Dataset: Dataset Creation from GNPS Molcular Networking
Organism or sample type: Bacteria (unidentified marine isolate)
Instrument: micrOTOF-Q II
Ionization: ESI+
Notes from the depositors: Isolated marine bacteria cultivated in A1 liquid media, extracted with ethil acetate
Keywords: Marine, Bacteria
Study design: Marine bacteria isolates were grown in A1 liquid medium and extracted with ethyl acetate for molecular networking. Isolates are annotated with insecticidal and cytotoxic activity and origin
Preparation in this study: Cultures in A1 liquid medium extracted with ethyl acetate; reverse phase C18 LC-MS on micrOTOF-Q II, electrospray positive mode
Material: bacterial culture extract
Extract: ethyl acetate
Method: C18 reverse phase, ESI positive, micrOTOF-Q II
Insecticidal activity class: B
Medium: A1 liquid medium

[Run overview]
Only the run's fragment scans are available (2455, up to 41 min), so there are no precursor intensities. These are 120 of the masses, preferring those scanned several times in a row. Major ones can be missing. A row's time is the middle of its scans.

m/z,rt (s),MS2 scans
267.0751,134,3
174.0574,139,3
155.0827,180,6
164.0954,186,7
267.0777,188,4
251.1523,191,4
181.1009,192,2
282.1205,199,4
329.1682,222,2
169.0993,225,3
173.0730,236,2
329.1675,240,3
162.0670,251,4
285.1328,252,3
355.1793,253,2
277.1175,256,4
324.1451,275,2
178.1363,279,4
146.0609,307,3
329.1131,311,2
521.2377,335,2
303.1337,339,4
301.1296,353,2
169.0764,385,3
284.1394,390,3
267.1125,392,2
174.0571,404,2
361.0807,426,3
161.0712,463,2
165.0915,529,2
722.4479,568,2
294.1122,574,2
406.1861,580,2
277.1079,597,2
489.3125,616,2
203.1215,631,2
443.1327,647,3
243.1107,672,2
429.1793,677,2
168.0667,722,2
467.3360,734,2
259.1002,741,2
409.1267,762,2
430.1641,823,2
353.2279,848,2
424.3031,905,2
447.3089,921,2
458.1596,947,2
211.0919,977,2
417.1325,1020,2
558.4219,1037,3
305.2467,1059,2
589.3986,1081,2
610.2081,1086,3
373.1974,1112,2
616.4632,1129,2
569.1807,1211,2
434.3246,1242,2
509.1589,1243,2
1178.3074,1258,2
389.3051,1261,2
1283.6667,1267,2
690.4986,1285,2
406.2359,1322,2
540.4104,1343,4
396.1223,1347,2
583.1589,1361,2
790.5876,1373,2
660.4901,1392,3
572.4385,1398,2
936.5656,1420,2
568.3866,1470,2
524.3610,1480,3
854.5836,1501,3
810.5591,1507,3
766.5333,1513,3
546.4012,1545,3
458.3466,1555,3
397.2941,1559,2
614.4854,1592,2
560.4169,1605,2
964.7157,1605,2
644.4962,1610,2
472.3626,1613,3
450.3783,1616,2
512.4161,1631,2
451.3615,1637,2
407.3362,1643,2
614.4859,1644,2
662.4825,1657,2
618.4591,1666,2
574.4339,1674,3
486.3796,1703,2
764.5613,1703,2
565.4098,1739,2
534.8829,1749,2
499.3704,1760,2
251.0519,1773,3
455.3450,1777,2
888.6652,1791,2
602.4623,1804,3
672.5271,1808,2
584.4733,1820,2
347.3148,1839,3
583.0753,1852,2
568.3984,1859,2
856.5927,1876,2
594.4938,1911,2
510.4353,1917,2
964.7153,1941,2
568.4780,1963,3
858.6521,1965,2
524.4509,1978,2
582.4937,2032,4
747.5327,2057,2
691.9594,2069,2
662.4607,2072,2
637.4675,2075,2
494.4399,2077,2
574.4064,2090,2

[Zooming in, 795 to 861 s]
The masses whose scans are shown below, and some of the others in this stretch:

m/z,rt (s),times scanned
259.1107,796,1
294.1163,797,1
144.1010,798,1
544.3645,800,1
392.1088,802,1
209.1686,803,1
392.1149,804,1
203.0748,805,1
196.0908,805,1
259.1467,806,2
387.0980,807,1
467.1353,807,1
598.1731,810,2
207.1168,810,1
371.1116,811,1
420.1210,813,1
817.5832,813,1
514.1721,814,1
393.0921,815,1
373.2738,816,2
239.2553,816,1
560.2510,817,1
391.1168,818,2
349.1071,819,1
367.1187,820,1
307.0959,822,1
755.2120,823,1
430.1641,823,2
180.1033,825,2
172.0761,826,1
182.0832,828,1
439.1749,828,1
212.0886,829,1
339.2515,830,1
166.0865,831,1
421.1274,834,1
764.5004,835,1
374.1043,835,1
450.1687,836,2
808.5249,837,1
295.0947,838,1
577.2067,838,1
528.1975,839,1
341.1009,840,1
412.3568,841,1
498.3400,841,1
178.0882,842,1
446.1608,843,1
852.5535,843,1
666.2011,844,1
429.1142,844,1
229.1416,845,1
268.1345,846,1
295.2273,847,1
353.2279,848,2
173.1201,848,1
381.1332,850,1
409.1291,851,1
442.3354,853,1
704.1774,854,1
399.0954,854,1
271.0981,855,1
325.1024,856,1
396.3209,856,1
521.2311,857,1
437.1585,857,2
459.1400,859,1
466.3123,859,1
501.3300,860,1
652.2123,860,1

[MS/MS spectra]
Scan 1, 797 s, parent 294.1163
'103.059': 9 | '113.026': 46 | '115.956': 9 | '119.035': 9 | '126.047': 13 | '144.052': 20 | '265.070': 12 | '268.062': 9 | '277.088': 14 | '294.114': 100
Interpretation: Mass differences fit NH3 to 277.088.

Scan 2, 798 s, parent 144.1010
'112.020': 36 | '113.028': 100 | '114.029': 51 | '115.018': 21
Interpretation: Best ion formula, uncertain: C7H14NO2+. Some main peaks are unassigned, so the spectrum may be mixed.

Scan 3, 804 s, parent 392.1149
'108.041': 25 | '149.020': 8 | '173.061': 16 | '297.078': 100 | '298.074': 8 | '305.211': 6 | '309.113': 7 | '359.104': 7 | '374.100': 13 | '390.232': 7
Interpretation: Tentative formulas, best first: C17H23NNaO6S+, score 0.39. Mass differences fit H2O to 374.100.

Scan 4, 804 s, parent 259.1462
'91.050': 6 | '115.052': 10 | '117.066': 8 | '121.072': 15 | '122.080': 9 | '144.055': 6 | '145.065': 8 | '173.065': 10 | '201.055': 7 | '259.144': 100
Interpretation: Not annotated.

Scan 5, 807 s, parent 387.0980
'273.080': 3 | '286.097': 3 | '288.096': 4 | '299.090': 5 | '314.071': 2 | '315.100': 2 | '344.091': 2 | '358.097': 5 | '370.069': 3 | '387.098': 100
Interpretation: Tentative formulas, best first: C17H18F3N2O3S+, score 0.12. Mass differences fit NH3 to 370.069, HNCO to 344.091.

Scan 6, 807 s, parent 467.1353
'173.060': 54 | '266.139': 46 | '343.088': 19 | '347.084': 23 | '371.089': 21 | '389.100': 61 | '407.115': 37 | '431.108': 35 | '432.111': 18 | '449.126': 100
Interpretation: Best ion formula, uncertain: C26H19N4O5+.
Peak assignments:
- 449.126 = C26H17N4O4+ (H2O lost)
- 431.108 = C26H15N4O3+ (2 H2O lost)
- 407.115 = C24H15N4O3+ (C2H4O2 lost)
- 389.100 = C24H13N4O2+ (C2H6O3 lost)
- 173.060 = C11H9O2+

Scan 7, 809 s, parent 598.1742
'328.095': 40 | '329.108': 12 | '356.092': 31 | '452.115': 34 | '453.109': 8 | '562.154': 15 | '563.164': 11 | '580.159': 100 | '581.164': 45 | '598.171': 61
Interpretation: Mass differences fit H2O to 580.159, 2 H2O to 562.154, C6H10O4 to 452.115.

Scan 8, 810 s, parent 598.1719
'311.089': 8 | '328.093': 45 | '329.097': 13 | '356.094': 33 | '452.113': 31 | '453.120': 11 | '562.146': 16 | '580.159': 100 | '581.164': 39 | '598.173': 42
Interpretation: Tentative formulas, best first: C33H28NO10+, score 0.71. Under C33H28NO10+: peaks explained: 580.159 C33H26NO9+, 562.146 C33H24NO8+, 452.113 C27H18NO6+, 356.094 C15H18NO9+, 311.089 C18H15O5+. Mass differences fit H2O to 580.159, 2 H2O to 562.146, C6H10O4 to 452.113.

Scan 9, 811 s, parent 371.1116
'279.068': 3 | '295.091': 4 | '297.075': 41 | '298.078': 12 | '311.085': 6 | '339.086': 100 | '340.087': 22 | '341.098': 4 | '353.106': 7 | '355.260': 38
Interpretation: Best ion formula, uncertain: C20H19O7+.
Peak assignments:
- 339.086 = C19H15O6+ (CH4O lost)
- 297.075 = C17H13O5+ (C3H6O2 lost)

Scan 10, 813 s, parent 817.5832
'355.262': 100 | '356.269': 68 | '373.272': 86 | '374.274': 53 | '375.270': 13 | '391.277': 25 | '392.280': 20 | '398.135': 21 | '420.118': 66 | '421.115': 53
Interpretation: Composition C48H81O10+; not identified further. Likely class: Steroids and steroid derivatives.
Peak assignments:
- 373.272 = C24H37O3+
- 355.262 = C24H35O2+

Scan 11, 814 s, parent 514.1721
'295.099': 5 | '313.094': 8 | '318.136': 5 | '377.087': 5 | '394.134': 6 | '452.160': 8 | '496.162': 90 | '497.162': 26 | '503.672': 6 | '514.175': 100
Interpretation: Tentative formulas, best first: C21H33NNaO10S+, score 0.35. Mass differences fit H2O to 496.162.

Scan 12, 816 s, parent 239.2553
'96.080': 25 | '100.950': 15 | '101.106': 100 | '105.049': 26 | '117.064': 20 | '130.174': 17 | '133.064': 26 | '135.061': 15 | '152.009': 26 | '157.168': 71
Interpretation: No annotation.

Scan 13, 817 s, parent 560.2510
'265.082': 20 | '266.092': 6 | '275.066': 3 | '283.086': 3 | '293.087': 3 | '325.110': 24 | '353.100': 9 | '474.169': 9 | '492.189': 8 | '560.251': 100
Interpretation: Tentative formulas, best first: C29H38NO10+, score 0.14. Mass differences fit C5H8 to 492.189.

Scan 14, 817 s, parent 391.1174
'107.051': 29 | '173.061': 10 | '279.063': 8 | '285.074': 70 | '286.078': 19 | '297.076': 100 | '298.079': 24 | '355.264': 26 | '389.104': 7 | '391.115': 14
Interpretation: Tentative formulas, best first: C15H23N2O8S+, score 0.08.

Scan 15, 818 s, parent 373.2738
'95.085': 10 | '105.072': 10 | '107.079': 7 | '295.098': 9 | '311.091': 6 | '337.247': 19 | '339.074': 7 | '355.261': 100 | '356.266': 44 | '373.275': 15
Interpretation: Ion C24H37O3+, likely [M+H]+ of C24H36O3; structure open.
Peak assignments:
- 373.275 = C24H37O3+ precursor
- 355.261 = C24H35O2+ (H2O lost)
- 95.085 = C7H11+

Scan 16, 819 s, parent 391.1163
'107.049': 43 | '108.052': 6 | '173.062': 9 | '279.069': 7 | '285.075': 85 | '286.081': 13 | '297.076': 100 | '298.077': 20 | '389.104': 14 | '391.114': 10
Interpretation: Tentative formulas, best first: C15H23N2O8S+, score 0.08.

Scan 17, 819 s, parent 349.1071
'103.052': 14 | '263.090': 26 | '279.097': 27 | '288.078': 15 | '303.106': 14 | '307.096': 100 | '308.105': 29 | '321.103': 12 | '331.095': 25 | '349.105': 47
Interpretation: Best ion formula, uncertain: C21H17O5+.
Peak assignments:
- 349.105 = C21H17O5+ precursor
- 331.095 = C21H15O4+ (H2O lost)
- 307.096 = C19H15O4+ (C2H2O lost)

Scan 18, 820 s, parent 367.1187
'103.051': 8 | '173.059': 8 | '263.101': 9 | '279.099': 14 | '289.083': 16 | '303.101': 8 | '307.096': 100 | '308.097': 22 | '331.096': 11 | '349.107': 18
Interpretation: Ion C21H19O6+, likely [M+H]+ of C21H18O6; structure open.
Peak assignments:
- 349.107 = C21H17O5+ (H2O lost)
- 331.096 = C21H15O4+ (2 H2O lost)
- 307.096 = C19H15O4+ (C2H4O2 lost)
- 303.101 = C20H15O3+ (CH2O2 + H2O lost)
- 289.083 = C19H13O3+ (C2H6O3 lost)
- 279.099 = C18H15O3+ (C3H4O3 lost)
- 173.059 = C11H9O2+
Candidates for C21H18O6 [M+H]+, with the chance of each:
- COc1cccc2cc3c(c(O)c12)C(=O)C1=C(CC(O)(C(C)=O)CC1)C3=O 0.09
- CC(=O)C1(O)CCc2c(O)c3c(c(O)c2C1)C(=O)c1cccc(C)c1C3=O (in silico) 0.08
- COc1cccc2cc3c(cc12)C(=O)C1=C(CC(O)(C(C)=O)CC1O)C3=O 0.06
- CC(=O)C1Cc2c(O)c3c(c(O)c2C(O)C1)C(=O)c1c(C)cccc1C3=O 0.05
- none of these 0.72

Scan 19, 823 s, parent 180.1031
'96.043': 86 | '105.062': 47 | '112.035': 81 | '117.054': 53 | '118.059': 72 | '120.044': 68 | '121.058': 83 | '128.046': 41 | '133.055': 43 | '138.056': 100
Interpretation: Ion C10H14NO2+, likely [M+H]+ of C10H13NO2; structure open. Some main peaks are unassigned, so the spectrum may be mixed.

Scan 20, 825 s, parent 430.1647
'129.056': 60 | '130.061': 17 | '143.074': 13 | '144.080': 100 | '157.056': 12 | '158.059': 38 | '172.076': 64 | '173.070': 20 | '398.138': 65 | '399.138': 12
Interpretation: Tentative formulas, best first: C18H28N3O7S+, score 0.10. Mass differences fit CH4O to 398.138.

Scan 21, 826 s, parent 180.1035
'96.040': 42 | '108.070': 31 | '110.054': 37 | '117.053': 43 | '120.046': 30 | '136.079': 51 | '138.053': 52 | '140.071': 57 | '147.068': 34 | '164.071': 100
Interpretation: Ion C10H14NO2+, likely [M+H]+ of C10H13NO2; structure open.

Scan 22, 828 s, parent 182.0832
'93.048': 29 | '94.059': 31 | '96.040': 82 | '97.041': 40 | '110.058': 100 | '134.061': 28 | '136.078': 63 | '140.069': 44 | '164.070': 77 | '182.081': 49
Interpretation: Best ion formula, uncertain: C9H12NO3+. This spectrum alone may not be enough to confirm it. Some main peaks are unassigned, so the spectrum may be mixed.

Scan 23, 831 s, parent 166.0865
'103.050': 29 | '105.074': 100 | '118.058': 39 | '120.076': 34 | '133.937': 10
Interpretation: Best ion formula, uncertain: C9H12NO2+. Some main peaks are unassigned, so the spectrum may be mixed.

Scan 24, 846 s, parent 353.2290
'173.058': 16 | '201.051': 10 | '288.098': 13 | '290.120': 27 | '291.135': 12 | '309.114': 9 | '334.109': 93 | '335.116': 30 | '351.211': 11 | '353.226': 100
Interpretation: Best ion formula, uncertain: C18H34NaO5+. This ion alone may not settle the call. Some main peaks are unassigned, so the spectrum may be mixed.

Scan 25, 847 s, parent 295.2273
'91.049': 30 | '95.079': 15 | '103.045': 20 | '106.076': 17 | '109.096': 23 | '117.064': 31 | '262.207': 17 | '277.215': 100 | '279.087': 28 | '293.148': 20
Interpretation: Best ion formula, uncertain: C18H31O3+. Some main peaks are unassigned, so the spectrum may be mixed.

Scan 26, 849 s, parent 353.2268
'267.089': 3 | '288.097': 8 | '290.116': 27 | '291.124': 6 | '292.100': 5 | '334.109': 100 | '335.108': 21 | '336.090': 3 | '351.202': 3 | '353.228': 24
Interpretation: Best ion formula, uncertain: C18H34NaO5+. This ion alone may not settle the call. Some main peaks are unassigned, so the spectrum may be mixed.

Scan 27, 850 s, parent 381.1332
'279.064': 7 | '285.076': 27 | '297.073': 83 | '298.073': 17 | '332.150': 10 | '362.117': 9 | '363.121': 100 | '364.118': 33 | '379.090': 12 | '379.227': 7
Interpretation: Mass differences fit H2O to 363.121.

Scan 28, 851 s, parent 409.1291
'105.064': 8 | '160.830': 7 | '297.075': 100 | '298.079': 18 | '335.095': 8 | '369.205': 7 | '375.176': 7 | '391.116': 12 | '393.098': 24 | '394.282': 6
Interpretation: Tentative formulas, best first: C16H21N6O5S+, score 0.14. Mass differences fit H2O to 391.116. Fragments with one fitting formula: 105.064 C3H9N2O2+.

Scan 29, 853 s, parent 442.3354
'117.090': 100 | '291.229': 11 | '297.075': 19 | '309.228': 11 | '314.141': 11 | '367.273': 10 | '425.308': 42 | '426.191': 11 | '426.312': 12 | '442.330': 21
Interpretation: Tentative formulas, best first: C25H48NO3S+, score 0.48. Mass differences fit NH3 to 425.308.

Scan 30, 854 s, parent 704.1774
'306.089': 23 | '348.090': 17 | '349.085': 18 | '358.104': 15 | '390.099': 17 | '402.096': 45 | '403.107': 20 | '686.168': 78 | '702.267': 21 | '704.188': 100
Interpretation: Tentative formulas, best first: C32H34NO17+, score 0.24. Mass differences fit H2O to 686.168.

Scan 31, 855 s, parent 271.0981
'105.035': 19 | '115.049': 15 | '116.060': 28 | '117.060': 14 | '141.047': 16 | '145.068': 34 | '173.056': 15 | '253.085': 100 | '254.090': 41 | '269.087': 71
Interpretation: Mass differences fit H2O to 253.085.

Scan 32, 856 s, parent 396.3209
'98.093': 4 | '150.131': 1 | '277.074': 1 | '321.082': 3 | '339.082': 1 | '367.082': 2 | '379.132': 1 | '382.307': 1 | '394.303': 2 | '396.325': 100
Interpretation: No confident match or formula.

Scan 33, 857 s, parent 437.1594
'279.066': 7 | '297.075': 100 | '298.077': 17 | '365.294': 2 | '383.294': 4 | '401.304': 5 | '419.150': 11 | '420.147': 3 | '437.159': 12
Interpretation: Level 4: C24H19F3N4O | [M+H]+.
Peak assignments:
- 437.159 = C24H20F3N4O+ precursor
- 419.150 = C24H18F3N4+ (H2O lost)
- 279.066 = C15H8FN4O+

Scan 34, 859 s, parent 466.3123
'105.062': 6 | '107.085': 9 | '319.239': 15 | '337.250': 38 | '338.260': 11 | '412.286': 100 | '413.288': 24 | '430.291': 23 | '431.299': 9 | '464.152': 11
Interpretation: Tentatively glycocholic acid, CC(CCC(=O)NCC(=O)O)C1CCC2C3C(O)CC4CC(O)CCC4(C)C3CC(O)C12C (C26H43NO6, [M+H]+). Likely class: Steroids and steroid derivatives.
Peak assignments:
- 430.291 = C26H40NO4+ (2 H2O lost)
- 412.286 = C26H38NO3+ (3 H2O lost)
- 337.250 = C24H33O+
- 319.239 = C24H31+
- 107.085 = C8H11+
Candidates for C26H43NO6 [M+H]+, with the chance of each:
- glycocholic acid, CC(CCC(=O)NCC(=O)O)C1CCC2C3C(O)CC4CC(O)CCC4(C)C3CC(O)C12C 0.56
- CC(CCC(=O)NCC(=O)O)C1CCC2C3(O)CCC4CC(O)CCC4(C)C3CC(O)C12C 0.12
- none of these 0.32

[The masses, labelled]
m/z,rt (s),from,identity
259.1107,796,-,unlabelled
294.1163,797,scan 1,unlabelled
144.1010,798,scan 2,tentatively C7H14NO2+ (the spectrum may be mixed)
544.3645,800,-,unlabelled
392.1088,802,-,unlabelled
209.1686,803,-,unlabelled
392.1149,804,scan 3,unlabelled
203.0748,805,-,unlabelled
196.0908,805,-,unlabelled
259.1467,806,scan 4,unlabelled
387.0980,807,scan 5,unlabelled
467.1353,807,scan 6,tentatively C26H19N4O5+
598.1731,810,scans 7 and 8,unlabelled
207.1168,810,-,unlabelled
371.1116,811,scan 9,tentatively C20H19O7+
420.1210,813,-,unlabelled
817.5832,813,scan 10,C48H81O10+
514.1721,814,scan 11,unlabelled
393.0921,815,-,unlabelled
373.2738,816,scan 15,probably C24H36O3 [M+H]+
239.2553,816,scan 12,unlabelled
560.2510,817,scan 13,unlabelled
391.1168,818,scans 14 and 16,unlabelled
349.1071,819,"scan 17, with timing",probably [M+H-H2O]+ of the molecule that gives 367.1187 (C21H18O6)
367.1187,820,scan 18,probably C21H18O6 [M+H]+
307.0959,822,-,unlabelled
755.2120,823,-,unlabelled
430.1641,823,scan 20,unlabelled
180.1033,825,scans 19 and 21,probably C10H13NO2 [M+H]+ (the spectrum may be mixed)
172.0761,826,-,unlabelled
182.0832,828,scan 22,tentatively C9H12NO3+ (the spectrum may be mixed)
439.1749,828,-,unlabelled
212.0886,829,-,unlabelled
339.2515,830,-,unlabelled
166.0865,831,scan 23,tentatively C9H12NO2+ (the spectrum may be mixed)
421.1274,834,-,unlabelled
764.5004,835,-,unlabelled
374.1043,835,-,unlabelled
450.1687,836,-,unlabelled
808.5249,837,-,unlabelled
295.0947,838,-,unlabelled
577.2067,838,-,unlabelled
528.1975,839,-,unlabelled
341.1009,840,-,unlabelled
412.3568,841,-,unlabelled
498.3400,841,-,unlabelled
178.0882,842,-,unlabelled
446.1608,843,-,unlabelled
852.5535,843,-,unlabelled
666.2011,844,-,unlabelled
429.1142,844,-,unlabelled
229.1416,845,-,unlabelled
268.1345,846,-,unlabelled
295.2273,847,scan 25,tentatively C18H31O3+ (the spectrum may be mixed)
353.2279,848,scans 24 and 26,tentatively C18H34NaO5+ (the spectrum may be mixed)
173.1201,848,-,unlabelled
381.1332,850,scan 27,unlabelled
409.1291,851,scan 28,unlabelled
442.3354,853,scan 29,unlabelled
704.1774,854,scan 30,unlabelled
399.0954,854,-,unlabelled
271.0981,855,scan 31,unlabelled
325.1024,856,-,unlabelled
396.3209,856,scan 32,unlabelled
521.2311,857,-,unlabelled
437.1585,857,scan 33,probably C24H19F3N4O [M+H]+
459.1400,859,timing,probably [M+Na]+ of the molecule that gives 437.1585 (C24H19F3N4O)
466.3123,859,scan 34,"tentatively glycocholic acid, C26H43NO6 [M+H]+"
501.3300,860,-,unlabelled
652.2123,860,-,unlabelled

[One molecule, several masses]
- At 820 s, 2 masses probably come from one molecule, C21H18O6: 367.1187 [M+H]+ and 349.1071 [M+H-H2O]+.
- At 857 s, 2 masses probably come from one molecule, C24H19F3N4O: 437.1585 [M+H]+ and 459.1400 [M+Na]+.